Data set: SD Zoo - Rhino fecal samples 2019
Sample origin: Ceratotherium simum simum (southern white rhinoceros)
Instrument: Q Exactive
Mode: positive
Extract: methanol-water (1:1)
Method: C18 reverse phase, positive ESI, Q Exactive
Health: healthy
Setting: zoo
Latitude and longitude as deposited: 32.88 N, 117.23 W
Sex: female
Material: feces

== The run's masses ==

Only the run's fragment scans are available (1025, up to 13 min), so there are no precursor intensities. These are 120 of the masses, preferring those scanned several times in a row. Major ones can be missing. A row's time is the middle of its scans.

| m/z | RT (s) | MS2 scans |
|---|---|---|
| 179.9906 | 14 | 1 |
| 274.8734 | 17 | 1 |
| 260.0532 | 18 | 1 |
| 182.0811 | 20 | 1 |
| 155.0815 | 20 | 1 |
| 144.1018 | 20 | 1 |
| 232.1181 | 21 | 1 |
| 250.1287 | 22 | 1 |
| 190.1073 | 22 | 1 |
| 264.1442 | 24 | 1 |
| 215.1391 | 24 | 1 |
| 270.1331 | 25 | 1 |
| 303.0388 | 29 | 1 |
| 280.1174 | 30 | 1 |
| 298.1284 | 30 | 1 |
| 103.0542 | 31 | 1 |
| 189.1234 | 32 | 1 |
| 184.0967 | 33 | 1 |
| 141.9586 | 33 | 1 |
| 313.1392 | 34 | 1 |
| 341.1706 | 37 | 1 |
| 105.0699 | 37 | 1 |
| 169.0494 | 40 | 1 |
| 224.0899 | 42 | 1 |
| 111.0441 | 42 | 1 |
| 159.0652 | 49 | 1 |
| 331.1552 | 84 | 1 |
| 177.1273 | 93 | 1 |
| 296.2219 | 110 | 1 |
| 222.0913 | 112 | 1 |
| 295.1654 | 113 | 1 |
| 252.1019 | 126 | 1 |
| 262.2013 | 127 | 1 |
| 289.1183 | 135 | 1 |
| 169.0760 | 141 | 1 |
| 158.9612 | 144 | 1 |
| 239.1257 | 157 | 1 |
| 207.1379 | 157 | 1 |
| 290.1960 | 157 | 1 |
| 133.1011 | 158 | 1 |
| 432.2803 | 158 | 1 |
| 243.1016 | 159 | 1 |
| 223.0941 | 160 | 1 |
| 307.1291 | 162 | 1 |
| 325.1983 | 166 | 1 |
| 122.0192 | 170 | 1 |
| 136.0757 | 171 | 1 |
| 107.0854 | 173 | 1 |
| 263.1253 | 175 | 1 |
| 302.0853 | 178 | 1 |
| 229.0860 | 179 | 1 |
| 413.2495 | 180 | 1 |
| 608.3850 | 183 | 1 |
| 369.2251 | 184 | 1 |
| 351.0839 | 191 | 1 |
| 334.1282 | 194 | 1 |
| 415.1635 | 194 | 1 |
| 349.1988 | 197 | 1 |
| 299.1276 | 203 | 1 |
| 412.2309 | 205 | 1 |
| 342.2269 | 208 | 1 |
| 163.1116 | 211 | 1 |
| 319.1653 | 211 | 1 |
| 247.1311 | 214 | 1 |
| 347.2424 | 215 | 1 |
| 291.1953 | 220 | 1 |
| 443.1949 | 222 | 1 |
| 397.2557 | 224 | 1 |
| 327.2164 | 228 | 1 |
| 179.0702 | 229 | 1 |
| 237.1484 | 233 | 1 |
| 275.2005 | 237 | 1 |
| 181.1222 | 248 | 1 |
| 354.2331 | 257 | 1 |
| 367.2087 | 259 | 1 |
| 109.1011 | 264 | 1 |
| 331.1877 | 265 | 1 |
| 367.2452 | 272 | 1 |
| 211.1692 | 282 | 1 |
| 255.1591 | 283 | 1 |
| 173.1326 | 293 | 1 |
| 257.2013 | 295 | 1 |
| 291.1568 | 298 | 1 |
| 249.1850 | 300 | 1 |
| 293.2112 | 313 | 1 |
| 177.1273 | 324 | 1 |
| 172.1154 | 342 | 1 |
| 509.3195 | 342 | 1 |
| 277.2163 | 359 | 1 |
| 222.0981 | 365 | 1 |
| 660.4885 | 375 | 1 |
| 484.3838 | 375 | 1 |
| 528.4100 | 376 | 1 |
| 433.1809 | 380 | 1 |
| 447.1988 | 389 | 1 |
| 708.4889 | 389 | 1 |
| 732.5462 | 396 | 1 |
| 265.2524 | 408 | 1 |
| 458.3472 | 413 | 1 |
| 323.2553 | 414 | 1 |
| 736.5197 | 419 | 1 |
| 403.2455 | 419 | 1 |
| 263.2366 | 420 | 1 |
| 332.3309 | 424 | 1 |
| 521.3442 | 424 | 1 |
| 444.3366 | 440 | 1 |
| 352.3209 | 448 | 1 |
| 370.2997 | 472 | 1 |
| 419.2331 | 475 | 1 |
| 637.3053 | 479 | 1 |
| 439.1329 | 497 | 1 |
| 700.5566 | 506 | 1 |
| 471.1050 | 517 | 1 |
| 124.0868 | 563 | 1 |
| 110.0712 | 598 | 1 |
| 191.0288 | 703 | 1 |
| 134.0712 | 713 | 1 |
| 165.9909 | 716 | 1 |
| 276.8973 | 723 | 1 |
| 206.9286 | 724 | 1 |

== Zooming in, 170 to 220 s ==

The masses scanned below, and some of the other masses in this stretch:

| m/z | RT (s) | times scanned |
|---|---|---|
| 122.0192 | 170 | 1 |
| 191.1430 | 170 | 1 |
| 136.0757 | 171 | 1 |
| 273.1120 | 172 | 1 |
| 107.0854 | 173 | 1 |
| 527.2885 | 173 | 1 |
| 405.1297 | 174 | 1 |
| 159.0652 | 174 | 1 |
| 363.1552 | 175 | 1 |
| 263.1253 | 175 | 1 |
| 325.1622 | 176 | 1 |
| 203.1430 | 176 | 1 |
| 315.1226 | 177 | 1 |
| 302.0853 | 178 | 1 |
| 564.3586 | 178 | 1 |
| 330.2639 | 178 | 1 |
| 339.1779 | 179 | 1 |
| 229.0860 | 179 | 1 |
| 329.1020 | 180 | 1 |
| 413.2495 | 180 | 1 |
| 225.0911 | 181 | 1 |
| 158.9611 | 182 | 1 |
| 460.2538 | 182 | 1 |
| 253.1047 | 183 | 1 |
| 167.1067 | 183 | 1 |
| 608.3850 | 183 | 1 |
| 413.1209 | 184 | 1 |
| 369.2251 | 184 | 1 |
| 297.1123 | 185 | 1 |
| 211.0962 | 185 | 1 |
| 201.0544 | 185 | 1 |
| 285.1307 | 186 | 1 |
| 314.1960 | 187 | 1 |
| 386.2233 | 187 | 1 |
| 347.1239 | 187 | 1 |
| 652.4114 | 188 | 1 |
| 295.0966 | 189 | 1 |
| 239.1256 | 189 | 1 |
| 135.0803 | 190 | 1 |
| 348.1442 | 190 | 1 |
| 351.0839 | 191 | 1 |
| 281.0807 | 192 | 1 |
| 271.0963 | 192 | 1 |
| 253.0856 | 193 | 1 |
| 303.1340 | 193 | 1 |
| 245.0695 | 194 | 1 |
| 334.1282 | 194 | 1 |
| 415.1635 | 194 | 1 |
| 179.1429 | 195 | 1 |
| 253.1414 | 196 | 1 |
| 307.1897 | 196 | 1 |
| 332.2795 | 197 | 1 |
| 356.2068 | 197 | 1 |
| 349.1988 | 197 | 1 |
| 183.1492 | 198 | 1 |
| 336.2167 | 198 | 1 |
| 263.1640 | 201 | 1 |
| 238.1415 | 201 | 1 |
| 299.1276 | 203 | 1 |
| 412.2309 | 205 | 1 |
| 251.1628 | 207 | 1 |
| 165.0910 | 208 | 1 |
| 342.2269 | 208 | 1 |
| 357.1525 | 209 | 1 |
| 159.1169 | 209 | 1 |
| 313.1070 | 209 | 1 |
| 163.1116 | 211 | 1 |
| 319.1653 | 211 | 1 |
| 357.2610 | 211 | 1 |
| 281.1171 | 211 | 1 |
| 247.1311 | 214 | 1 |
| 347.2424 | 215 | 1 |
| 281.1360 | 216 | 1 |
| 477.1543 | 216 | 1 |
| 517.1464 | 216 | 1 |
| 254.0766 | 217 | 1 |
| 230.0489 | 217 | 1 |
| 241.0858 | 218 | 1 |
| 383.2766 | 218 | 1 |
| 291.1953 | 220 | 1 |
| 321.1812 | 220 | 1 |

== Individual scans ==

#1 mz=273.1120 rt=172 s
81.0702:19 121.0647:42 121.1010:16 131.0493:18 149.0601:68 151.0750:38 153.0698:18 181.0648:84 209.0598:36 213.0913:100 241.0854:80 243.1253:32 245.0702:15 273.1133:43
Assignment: C16H17O4+; most likely C16H16O4 as [M+H]+. No structure assigned. (p = 0.91).
Ranked candidates for C16H16O4 [M+H]+: 3,3'-dimethoxystilbene-4,4'-diol, COc1cc(C=Cc2ccc(O)c(OC)c2)ccc1O 9% | COc1ccc(C=Cc2ccc(OC)c(O)c2)cc1O 7% | not listed 84%
Peak assignments: 273.1133 = C16H17O4+ (precursor) | 241.0854 = C15H13O3+ loss of CH4O | 213.0913 = C14H13O2+ loss of C2H4O2 | 209.0598 = C14H9O2+ | 181.0648 = C13H9O+ loss of C3H8O3 | 153.0698 = C12H9+ loss of C4H8O4 | 151.0750 = C9H11O2+ loss of C7H6O2 | 149.0601 = C9H9O2+ loss of C7H8O2 | 131.0493 = C9H7O+ loss of C7H10O3 | 121.1010 = C9H13+ loss of C7H4O4 | 121.0647 = C8H9O+ loss of C8H8O3 | 81.0702 = C6H9+ loss of C10H8O4

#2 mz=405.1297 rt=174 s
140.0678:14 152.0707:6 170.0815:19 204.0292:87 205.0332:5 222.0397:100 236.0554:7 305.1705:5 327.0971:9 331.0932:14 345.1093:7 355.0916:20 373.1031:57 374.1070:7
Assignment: Ranked ion formulas (unconfirmed): C19H21N2O8+ 0.39. Neutral losses: CH4O to 373.1031. By mass alone: 170.0815 C8H12NO3+, 152.0707 C8H10NO2+.

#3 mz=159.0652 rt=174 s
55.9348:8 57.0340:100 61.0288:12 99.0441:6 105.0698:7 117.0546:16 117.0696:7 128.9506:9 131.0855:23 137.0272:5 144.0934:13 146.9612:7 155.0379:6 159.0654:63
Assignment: Ion formula probably C7H11O4+. May be an in-source fragment. (p = 0.82).
Peak assignments: 159.0654 = C7H11O4+ (precursor) | 117.0546 = C5H9O3+ loss of C2H2O | 99.0441 = C5H7O2+ loss of C2H4O2 | 61.0288 = C2H5O2+ loss of C5H6O2 | 57.0340 = C3H5O+ loss of C4H6O3

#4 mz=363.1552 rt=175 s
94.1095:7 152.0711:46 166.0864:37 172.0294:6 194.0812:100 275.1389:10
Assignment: Ion formula probably C18H23N2O6+. (p = 0.50).
Peak assignments: 275.1389 = C15H19N2O3+ loss of C3H4O3 | 194.0812 = C10H12NO3+ loss of C8H11NO3 | 166.0864 = C9H12NO2+ loss of C9H11NO4 | 152.0711 = C8H10NO2+

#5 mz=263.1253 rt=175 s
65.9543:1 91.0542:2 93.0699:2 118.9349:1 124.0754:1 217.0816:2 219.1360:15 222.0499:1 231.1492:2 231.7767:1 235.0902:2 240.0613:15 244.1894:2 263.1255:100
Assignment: C13H20NaO4+; most likely C13H20O4 as [M+Na]+. No structure assigned.

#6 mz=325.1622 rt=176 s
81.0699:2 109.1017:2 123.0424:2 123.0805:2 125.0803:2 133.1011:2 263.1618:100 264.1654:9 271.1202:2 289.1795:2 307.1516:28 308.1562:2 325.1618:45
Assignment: C15H26NaO6+; most likely C15H26O6 as [M+Na]+. No structure assigned. (p = 0.98).
Peak assignments: 325.1618 = C15H26NaO6+ (precursor) | 307.1516 = C15H24NaO5+ loss of H2O | 263.1618 = C14H24NaO3+ loss of CH2O3

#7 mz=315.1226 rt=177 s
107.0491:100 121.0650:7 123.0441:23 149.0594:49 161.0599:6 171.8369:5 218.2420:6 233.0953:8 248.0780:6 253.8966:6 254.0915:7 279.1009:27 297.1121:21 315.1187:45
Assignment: C18H19O5+; most likely C18H18O5 as [M+H]+. No structure assigned. (p = 0.95).
Ranked candidates for C18H18O5 [M+H]+: 4-Hydroxyenterolactone, O=C1OCC(Cc2cccc(O)c2)C1Cc1ccc(O)c(O)c1 23% | 4'-Hydroxyenterolactone, O=C1OCC(Cc2ccc(O)c(O)c2)C1Cc1cccc(O)c1 20% | 5-Hydroxyenterolactone, O=C1OCC(Cc2cccc(O)c2)C1Cc1cc(O)cc(O)c1 6% | 2'-Hydroxyenterolactone, O=C1OCC(Cc2cccc(O)c2O)C1Cc1cccc(O)c1 5% | not listed 46%
Peak assignments: 297.1121 = C18H17O4+ loss of H2O | 279.1009 = C18H15O3+ loss of 2 H2O | 233.0953 = C17H13O+ | 161.0599 = C10H9O2+ loss of C8H10O3 | 149.0594 = C9H9O2+ loss of C9H10O3 | 123.0441 = C7H7O2+ loss of C11H12O3 | 121.0650 = C8H9O+ loss of C10H10O4 | 107.0491 = C7H7O+

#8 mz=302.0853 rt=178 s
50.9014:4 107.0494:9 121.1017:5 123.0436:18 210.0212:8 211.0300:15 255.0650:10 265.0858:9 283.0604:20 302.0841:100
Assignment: By mass alone: 123.0436 C7H7O2+, 121.1017 C9H13+, 107.0494 C7H7O+.

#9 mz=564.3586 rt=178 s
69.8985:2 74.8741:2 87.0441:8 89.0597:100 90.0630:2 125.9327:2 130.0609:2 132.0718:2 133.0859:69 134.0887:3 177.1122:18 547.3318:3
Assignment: C24H50O13, [M+NH4]+: dodecaethylene glycol or an isomer (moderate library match). OCCOCCOCCOCCOCCOCCOCCOCCOCCOCCOCCOCCO.
Peak assignments: 547.3318 = C24H51O13+ loss of NH3 | 177.1122 = C8H17O4+ | 133.0859 = C6H13O3+ | 89.0597 = C4H9O2+ | 87.0441 = C4H7O2+

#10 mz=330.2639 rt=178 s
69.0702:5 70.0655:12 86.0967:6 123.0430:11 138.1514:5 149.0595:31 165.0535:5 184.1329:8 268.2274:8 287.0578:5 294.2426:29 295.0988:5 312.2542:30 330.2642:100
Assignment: C18H36NO4+; most likely C18H35NO4 as [M+H]+. No structure assigned. (p = 0.84).
Peak assignments: 330.2642 = C18H36NO4+ (precursor) | 312.2542 = C18H34NO3+ loss of H2O | 294.2426 = C18H32NO2+ loss of 2 H2O | 268.2274 = C16H30NO2+ loss of C2H6O2 | 184.1329 = C10H18NO2+ loss of C8H18O2 | 149.0595 = C9H9O2+ | 86.0967 = C5H12N+ | 70.0655 = C4H8N+ | 69.0702 = C5H9+

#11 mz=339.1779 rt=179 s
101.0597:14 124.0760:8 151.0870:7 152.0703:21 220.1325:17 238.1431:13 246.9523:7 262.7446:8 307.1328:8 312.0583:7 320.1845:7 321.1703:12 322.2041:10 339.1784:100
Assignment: Ion formula probably C16H28NaO6+. This scan alone may not settle the call.

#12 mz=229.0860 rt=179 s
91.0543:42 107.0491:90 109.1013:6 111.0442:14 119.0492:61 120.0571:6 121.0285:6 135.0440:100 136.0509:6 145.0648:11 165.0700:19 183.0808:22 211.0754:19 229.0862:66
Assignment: Likely O=C1C=C(C=Cc2ccc(O)cc2)C=C(O)C1 (C14H12O3, [M+H]+). (p = 0.75). Likely class: Stilbenes.
Ranked candidates for C14H12O3 [M+H]+: O=C1C=C(C=Cc2ccc(O)cc2)C=C(O)C1 75% | not listed 25%
Peak assignments: 229.0862 = C14H13O3+ (precursor) | 211.0754 = C14H11O2+ loss of H2O | 183.0808 = C13H11O+ loss of CH2O2 | 165.0700 = C13H9+ loss of CH2O2 + H2O | 145.0648 = C10H9O+ loss of C4H4O2 | 135.0440 = C8H7O2+ (piece *C=CC1=CC(=O)CC(O)=C1) | 121.0285 = C7H5O2+ loss of C7H8O | 119.0492 = C8H7O+ (piece *C=Cc1ccc(O)cc1) | 111.0442 = C6H7O2+ (piece *C1=CC(=O)CC(O)=C1) | 107.0491 = C7H7O+ loss of C7H6O2 | 91.0543 = C7H7+ benzyl/tropylium

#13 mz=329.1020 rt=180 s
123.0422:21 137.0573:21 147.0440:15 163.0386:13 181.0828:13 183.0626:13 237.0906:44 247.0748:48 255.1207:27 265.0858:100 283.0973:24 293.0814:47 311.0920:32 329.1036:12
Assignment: C18H17O6+; most likely C18H16O6 as [M+H]+. No structure assigned. (p = 0.89).
Ranked candidates for C18H16O6 [M+H]+: Americanin D, O=CC=Cc1cc(O)c2c(c1)C(CO)C(c1ccc(O)c(O)c1)O2 7% | 2,4-bis(4-hydroxyphenyl)cyclobutane-1,3-dicarboxylic acid, O=C(O)C1C(c2ccc(O)cc2)C(C(=O)O)C1c1ccc(O)cc1 5% | 3,4-bis(2-hydroxyphenyl)cyclobutane-1,2-dicarboxylic acid, O=C(O)C1C(C(=O)O)C(c2ccccc2O)C1c1ccccc1O 4% | not listed 84%
Peak assignments: 329.1036 = C18H17O6+ (precursor) | 311.0920 = C18H15O5+ loss of H2O | 293.0814 = C18H13O4+ loss of 2 H2O | 283.0973 = C17H15O4+ loss of CH2O2 | 265.0858 = C17H13O3+ loss of CH2O2 + H2O | 247.0748 = C17H11O2+ | 237.0906 = C16H13O2+ loss of C2H4O4 | 163.0386 = C9H7O3+ loss of C9H10O3 | 147.0440 = C9H7O2+ loss of C9H10O4

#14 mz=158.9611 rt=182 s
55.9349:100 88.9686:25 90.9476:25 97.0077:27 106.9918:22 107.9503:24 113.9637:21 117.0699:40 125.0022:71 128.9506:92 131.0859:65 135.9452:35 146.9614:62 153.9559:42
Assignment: Likely inorganic or metal-containing ion. (p = 0.80)

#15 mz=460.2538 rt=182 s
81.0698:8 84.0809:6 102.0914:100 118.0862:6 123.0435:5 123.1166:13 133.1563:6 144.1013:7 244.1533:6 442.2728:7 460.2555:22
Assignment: By mass alone: 123.1166 C9H15+, 118.0862 C5H12NO2+, 102.0914 C5H12NO+, 84.0809 C5H10N+, 81.0698 C6H9+.

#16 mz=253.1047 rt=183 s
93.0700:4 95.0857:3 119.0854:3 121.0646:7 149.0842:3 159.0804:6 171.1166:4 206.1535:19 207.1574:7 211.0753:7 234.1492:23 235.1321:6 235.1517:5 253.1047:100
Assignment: Ion formula probably C11H18NaO5+. The call may need more than this one scan.

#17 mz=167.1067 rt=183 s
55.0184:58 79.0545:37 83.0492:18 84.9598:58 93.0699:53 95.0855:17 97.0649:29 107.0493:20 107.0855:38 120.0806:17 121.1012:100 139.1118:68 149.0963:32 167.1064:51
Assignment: Neutral losses: H2O to 149.0963, CO to 139.1118, CH2O2 to 121.1012, C2H4O2 to 107.0855. By mass alone: 149.0963 C10H13O+, 139.1118 C9H15O+, 121.1012 C9H13+, 120.0806 C8H10N+, 107.0855 C8H11+, 107.0493 C7H7O+, 97.0649 C6H9O+, 95.0855 C7H11+, 93.0699 C7H9+, 83.0492 C5H7O+, 79.0545 C6H7+, 55.0184 C3H3O+.

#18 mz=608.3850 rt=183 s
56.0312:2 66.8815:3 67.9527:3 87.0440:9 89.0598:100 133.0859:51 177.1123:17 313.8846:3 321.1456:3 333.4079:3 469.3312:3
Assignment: Best structure, with high confidence: HO-PEG13-OH, OCCOCCOCCOCCOCCOCCOCCOCCOCCOCCOCCOCCOCCO (C26H54O14, [M+NH4]+). (p = 0.96). Likely class: Organooxygen compounds.
Ranked candidates for C26H54O14 [M+NH4]+: HO-PEG13-OH, OCCOCCOCCOCCOCCOCCOCCOCCOCCOCCOCCOCCOCCO 96% | not listed 4%
Peak assignments: 177.1123 = C8H17O4+ (piece *CCOCCOCCOCCO) | 133.0859 = C6H13O3+ (piece *CCOCCOCCO) | 89.0598 = C4H9O2+ (piece *CCOCCO) | 87.0440 = C4H7O2+

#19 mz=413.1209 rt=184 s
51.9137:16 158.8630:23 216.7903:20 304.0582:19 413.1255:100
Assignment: Ion formula probably C20H22NaO8+.

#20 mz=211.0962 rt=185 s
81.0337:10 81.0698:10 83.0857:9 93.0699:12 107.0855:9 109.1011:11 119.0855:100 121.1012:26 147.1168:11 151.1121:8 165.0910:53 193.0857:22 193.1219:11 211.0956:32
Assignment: C11H15O4+; most likely C11H14O4 as [M+H]+. No structure assigned. (p = 0.94).
Peak assignments: 211.0956 = C11H15O4+ (precursor) | 193.0857 = C11H13O3+ loss of H2O | 165.0910 = C10H13O2+ loss of CH2O2 | 121.1012 = C9H13+ loss of C2H2O4 | 119.0855 = C9H11+ loss of C2H4O4 | 109.1011 = C8H13+ loss of C3H2O4 | 107.0855 = C8H11+ loss of C3H4O4 | 93.0699 = C7H9+ loss of C4H6O4 | 83.0857 = C6H11+ loss of C5H4O4 | 81.0698 = C6H9+ loss of C5H6O4 | 81.0337 = C5H5O+ loss of C6H10O3

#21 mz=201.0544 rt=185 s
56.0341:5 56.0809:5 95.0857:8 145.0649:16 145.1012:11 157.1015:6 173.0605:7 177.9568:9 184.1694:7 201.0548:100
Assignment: Ion formula probably C12H9O3+.

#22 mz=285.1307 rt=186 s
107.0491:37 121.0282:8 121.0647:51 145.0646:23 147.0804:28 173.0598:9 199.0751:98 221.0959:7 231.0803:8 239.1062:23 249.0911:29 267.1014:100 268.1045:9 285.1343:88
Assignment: Reads as calcium adduct ion (CaC12H25N2OS+). (p = 0.51)

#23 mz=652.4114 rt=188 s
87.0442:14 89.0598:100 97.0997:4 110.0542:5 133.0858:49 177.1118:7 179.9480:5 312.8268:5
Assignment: Likely HO-PEG14-OH, OCCOCCOCCOCCOCCOCCOCCOCCOCCOCCOCCOCCOCCOCCO (C28H58O15, [M+NH4]+). (p = 0.85).
Ranked candidates for C28H58O15 [M+NH4]+: HO-PEG14-OH, OCCOCCOCCOCCOCCOCCOCCOCCOCCOCCOCCOCCOCCOCCO 85% | not listed 15%
Peak assignments: 177.1118 = C8H17O4+ (piece *CCOCCOCCOCCO) | 133.0858 = C6H13O3+ (piece *CCOCCOCCO) | 89.0598 = C4H9O2+ (piece *CCOCCO) | 87.0442 = C4H7O2+

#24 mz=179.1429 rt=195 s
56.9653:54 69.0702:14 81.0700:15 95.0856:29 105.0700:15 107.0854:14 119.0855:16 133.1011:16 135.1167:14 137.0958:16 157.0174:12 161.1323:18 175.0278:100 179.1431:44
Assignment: Composition C12H19O+; not identified further. (p = 1.00).
Peak assignments: 179.1431 = C12H19O+ (precursor) | 161.1323 = C12H17+ loss of H2O | 137.0958 = C9H13O+ loss of C3H6 | 135.1167 = C10H15+ loss of C2H4O | 133.1011 = C10H13+ loss of C2H6O | 119.0855 = C9H11+ loss of C3H8O | 107.0854 = C8H11+ loss of C4H8O | 105.0700 = C8H9+ loss of C4H10O | 95.0856 = C7H11+ loss of C5H8O | 81.0700 = C6H9+ loss of C6H10O | 69.0702 = C5H9+ loss of C7H10O

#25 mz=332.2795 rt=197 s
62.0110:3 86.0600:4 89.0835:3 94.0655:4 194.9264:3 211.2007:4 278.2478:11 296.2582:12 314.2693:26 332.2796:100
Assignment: C18H38NO4+; most likely C18H37NO4 as [M+H]+. No structure assigned. (p = 0.95).
Peak assignments: 332.2796 = C18H38NO4+ (precursor) | 314.2693 = C18H36NO3+ loss of H2O | 296.2582 = C18H34NO2+ loss of 2 H2O | 278.2478 = C18H32NO+ loss of 3 H2O | 94.0655 = C6H8N+ | 86.0600 = C4H8NO+

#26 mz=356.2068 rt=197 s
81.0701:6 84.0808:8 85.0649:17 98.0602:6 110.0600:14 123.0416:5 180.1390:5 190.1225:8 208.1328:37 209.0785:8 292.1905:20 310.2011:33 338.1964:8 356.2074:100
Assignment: C18H30NO6+; most likely C18H29NO6 as [M+H]+. No structure assigned. (p = 0.76).
Peak assignments: 356.2074 = C18H30NO6+ (precursor) | 338.1964 = C18H28NO5+ loss of H2O | 310.2011 = C17H28NO4+ loss of CH2O2 | 292.1905 = C17H26NO3+ loss of CH2O2 + H2O | 208.1328 = C12H18NO2+ loss of C6H12O4 | 190.1225 = C12H16NO+ loss of C6H14O5 | 180.1390 = C11H18NO+ loss of C7H12O5 | 110.0600 = C6H8NO+ | 98.0602 = C5H8NO+ | 85.0649 = C5H9O+ | 84.0808 = C5H10N+ | 81.0701 = C6H9+

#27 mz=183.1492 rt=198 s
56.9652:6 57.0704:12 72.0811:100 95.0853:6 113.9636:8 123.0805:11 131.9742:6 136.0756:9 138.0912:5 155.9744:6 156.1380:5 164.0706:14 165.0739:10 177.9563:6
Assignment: Composition C10H19N2O+; not identified further. (p = 0.98).
Peak assignments: 156.1380 = C9H18NO+ loss of HCN | 138.0912 = C8H12NO+ loss of C2H7N | 123.0805 = C8H11O+ loss of C2H8N2 | 95.0853 = C7H11+ loss of C3H8N2O | 72.0811 = C4H10N+ loss of C6H9NO | 57.0704 = C4H9+ loss of C6H10N2O

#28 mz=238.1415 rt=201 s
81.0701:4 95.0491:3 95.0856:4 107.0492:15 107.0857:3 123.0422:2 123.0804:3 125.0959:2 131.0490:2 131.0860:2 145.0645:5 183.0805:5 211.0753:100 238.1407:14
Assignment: Composition C11H21NNaO3+; not identified further. This ion alone may not settle the call. Some main peaks are unassigned, so the spectrum may be mixed.

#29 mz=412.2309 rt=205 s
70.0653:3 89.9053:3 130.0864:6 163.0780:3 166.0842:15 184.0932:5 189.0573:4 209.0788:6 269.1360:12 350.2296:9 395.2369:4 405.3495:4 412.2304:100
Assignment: Ranked ion formulas (unconfirmed): C19H35NNaO7+ 0.18. By mass alone: 130.0864 C6H12NO2+, 70.0653 C4H8N+.

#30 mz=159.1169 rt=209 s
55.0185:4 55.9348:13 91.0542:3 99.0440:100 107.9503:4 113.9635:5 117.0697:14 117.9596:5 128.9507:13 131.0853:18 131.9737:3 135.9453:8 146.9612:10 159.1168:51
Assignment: Composition C12H15+; not identified further. This scan alone may not settle the call. Some main peaks are unassigned, so the spectrum may be mixed.

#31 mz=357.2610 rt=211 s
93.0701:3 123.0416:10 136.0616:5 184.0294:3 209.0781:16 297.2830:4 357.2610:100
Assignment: By mass alone: 136.0616 C5H6N5+, 93.0701 C7H9+.

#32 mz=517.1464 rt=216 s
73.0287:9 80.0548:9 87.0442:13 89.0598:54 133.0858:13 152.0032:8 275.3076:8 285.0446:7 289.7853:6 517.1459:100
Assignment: By mass alone: 133.0858 C6H13O3+, 89.0598 C4H9O2+, 87.0442 C4H7O2+, 73.0287 C3H5O2+.

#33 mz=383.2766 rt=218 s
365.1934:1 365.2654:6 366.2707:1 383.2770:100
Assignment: C20H40NaO5+; most likely C20H40O5 as [M+Na]+. No structure assigned. (p = 0.98).
Peak assignments: 383.2770 = C20H40NaO5+ (precursor) | 365.2654 = C20H38NaO4+ loss of H2O

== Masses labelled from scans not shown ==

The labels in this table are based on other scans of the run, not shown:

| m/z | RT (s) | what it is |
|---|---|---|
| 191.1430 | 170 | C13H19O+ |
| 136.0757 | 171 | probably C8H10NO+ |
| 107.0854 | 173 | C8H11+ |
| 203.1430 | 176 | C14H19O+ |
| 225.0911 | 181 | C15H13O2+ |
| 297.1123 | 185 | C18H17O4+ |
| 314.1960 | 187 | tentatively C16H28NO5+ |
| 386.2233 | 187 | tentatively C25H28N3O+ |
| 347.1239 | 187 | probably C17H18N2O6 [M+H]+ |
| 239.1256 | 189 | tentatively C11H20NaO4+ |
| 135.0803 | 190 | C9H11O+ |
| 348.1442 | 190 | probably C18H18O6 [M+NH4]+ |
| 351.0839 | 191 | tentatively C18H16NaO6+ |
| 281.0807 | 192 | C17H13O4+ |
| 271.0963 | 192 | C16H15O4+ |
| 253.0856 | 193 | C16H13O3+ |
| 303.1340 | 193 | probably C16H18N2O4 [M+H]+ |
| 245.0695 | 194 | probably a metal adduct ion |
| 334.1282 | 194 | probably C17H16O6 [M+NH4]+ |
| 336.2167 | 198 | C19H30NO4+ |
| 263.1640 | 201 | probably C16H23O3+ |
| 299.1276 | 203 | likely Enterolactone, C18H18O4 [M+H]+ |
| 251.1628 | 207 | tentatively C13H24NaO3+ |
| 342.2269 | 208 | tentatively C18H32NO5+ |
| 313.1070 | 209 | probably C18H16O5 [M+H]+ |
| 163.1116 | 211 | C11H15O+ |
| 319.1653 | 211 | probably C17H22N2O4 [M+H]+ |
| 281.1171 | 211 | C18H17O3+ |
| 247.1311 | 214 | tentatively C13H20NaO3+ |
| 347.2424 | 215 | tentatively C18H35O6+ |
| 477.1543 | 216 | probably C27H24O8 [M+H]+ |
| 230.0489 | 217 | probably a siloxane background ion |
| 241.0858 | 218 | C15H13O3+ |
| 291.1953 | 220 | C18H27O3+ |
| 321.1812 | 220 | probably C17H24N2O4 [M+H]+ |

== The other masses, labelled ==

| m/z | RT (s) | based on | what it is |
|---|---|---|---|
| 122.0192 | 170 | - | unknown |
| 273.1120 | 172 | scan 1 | probably C16H16O4 [M+H]+ |
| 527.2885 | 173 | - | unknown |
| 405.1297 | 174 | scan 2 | unknown |
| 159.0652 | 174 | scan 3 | tentatively C7H11O4+ |
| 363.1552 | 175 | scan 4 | tentatively C18H23N2O6+ |
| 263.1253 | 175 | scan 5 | probably C13H20O4 [M+Na]+ |
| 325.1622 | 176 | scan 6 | probably C15H26O6 [M+Na]+ |
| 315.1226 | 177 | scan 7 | probably C18H18O5 [M+H]+ |
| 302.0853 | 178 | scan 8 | unknown |
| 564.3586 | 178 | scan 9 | tentatively dodecaethylene glycol or an isomer, C24H50O13 [M+NH4]+, usually a lab contaminant |
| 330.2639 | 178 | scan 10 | probably C18H35NO4 [M+H]+ |
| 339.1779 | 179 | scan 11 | tentatively C16H28NaO6+ |
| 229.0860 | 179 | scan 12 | likely O=C1C=C(C=Cc2ccc(O)cc2)C=C(O)C1, C14H12O3 [M+H]+ |
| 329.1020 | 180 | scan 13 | probably C18H16O6 [M+H]+ |
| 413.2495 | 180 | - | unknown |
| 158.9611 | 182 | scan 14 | probably an inorganic or metal-containing ion |
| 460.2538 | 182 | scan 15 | unknown |
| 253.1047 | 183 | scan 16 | tentatively C11H18NaO5+ |
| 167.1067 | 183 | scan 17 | unknown |
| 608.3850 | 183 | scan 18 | HO-PEG13-OH, C26H54O14 [M+NH4]+, usually a lab contaminant |
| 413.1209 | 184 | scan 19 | tentatively C20H22NaO8+ |
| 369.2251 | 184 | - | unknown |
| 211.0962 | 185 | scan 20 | probably C11H14O4 [M+H]+ |
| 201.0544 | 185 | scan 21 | tentatively C12H9O3+ |
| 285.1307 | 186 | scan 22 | probably a calcium adduct ion |
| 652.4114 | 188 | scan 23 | likely HO-PEG14-OH, C28H58O15 [M+NH4]+, usually a lab contaminant |
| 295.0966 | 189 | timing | probably [M+H-2H2O]+ of the molecule that gives 348.1442 (C18H18O6) |
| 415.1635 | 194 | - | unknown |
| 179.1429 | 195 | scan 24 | C12H19O+ |
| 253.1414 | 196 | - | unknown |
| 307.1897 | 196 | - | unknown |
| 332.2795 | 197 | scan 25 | probably C18H37NO4 [M+H]+ |
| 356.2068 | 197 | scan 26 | probably C18H29NO6 [M+H]+ |
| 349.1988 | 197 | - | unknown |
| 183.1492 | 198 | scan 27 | C10H19N2O+ |
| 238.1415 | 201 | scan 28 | probably C11H21NNaO3+ (the spectrum may be mixed) |
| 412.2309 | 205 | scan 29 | unknown |
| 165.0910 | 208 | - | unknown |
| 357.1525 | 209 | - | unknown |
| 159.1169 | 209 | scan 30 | probably C12H15+ (the spectrum may be mixed) |
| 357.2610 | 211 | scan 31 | unknown |
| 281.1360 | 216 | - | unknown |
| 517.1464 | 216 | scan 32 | unknown |
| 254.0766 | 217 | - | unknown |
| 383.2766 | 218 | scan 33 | probably C20H40O5 [M+Na]+ |

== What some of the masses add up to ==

- At 190 s, 2 masses probably come from one molecule, C18H18O6: 348.1442 [M+NH4]+ and 295.0966 [M+H-2H2O]+.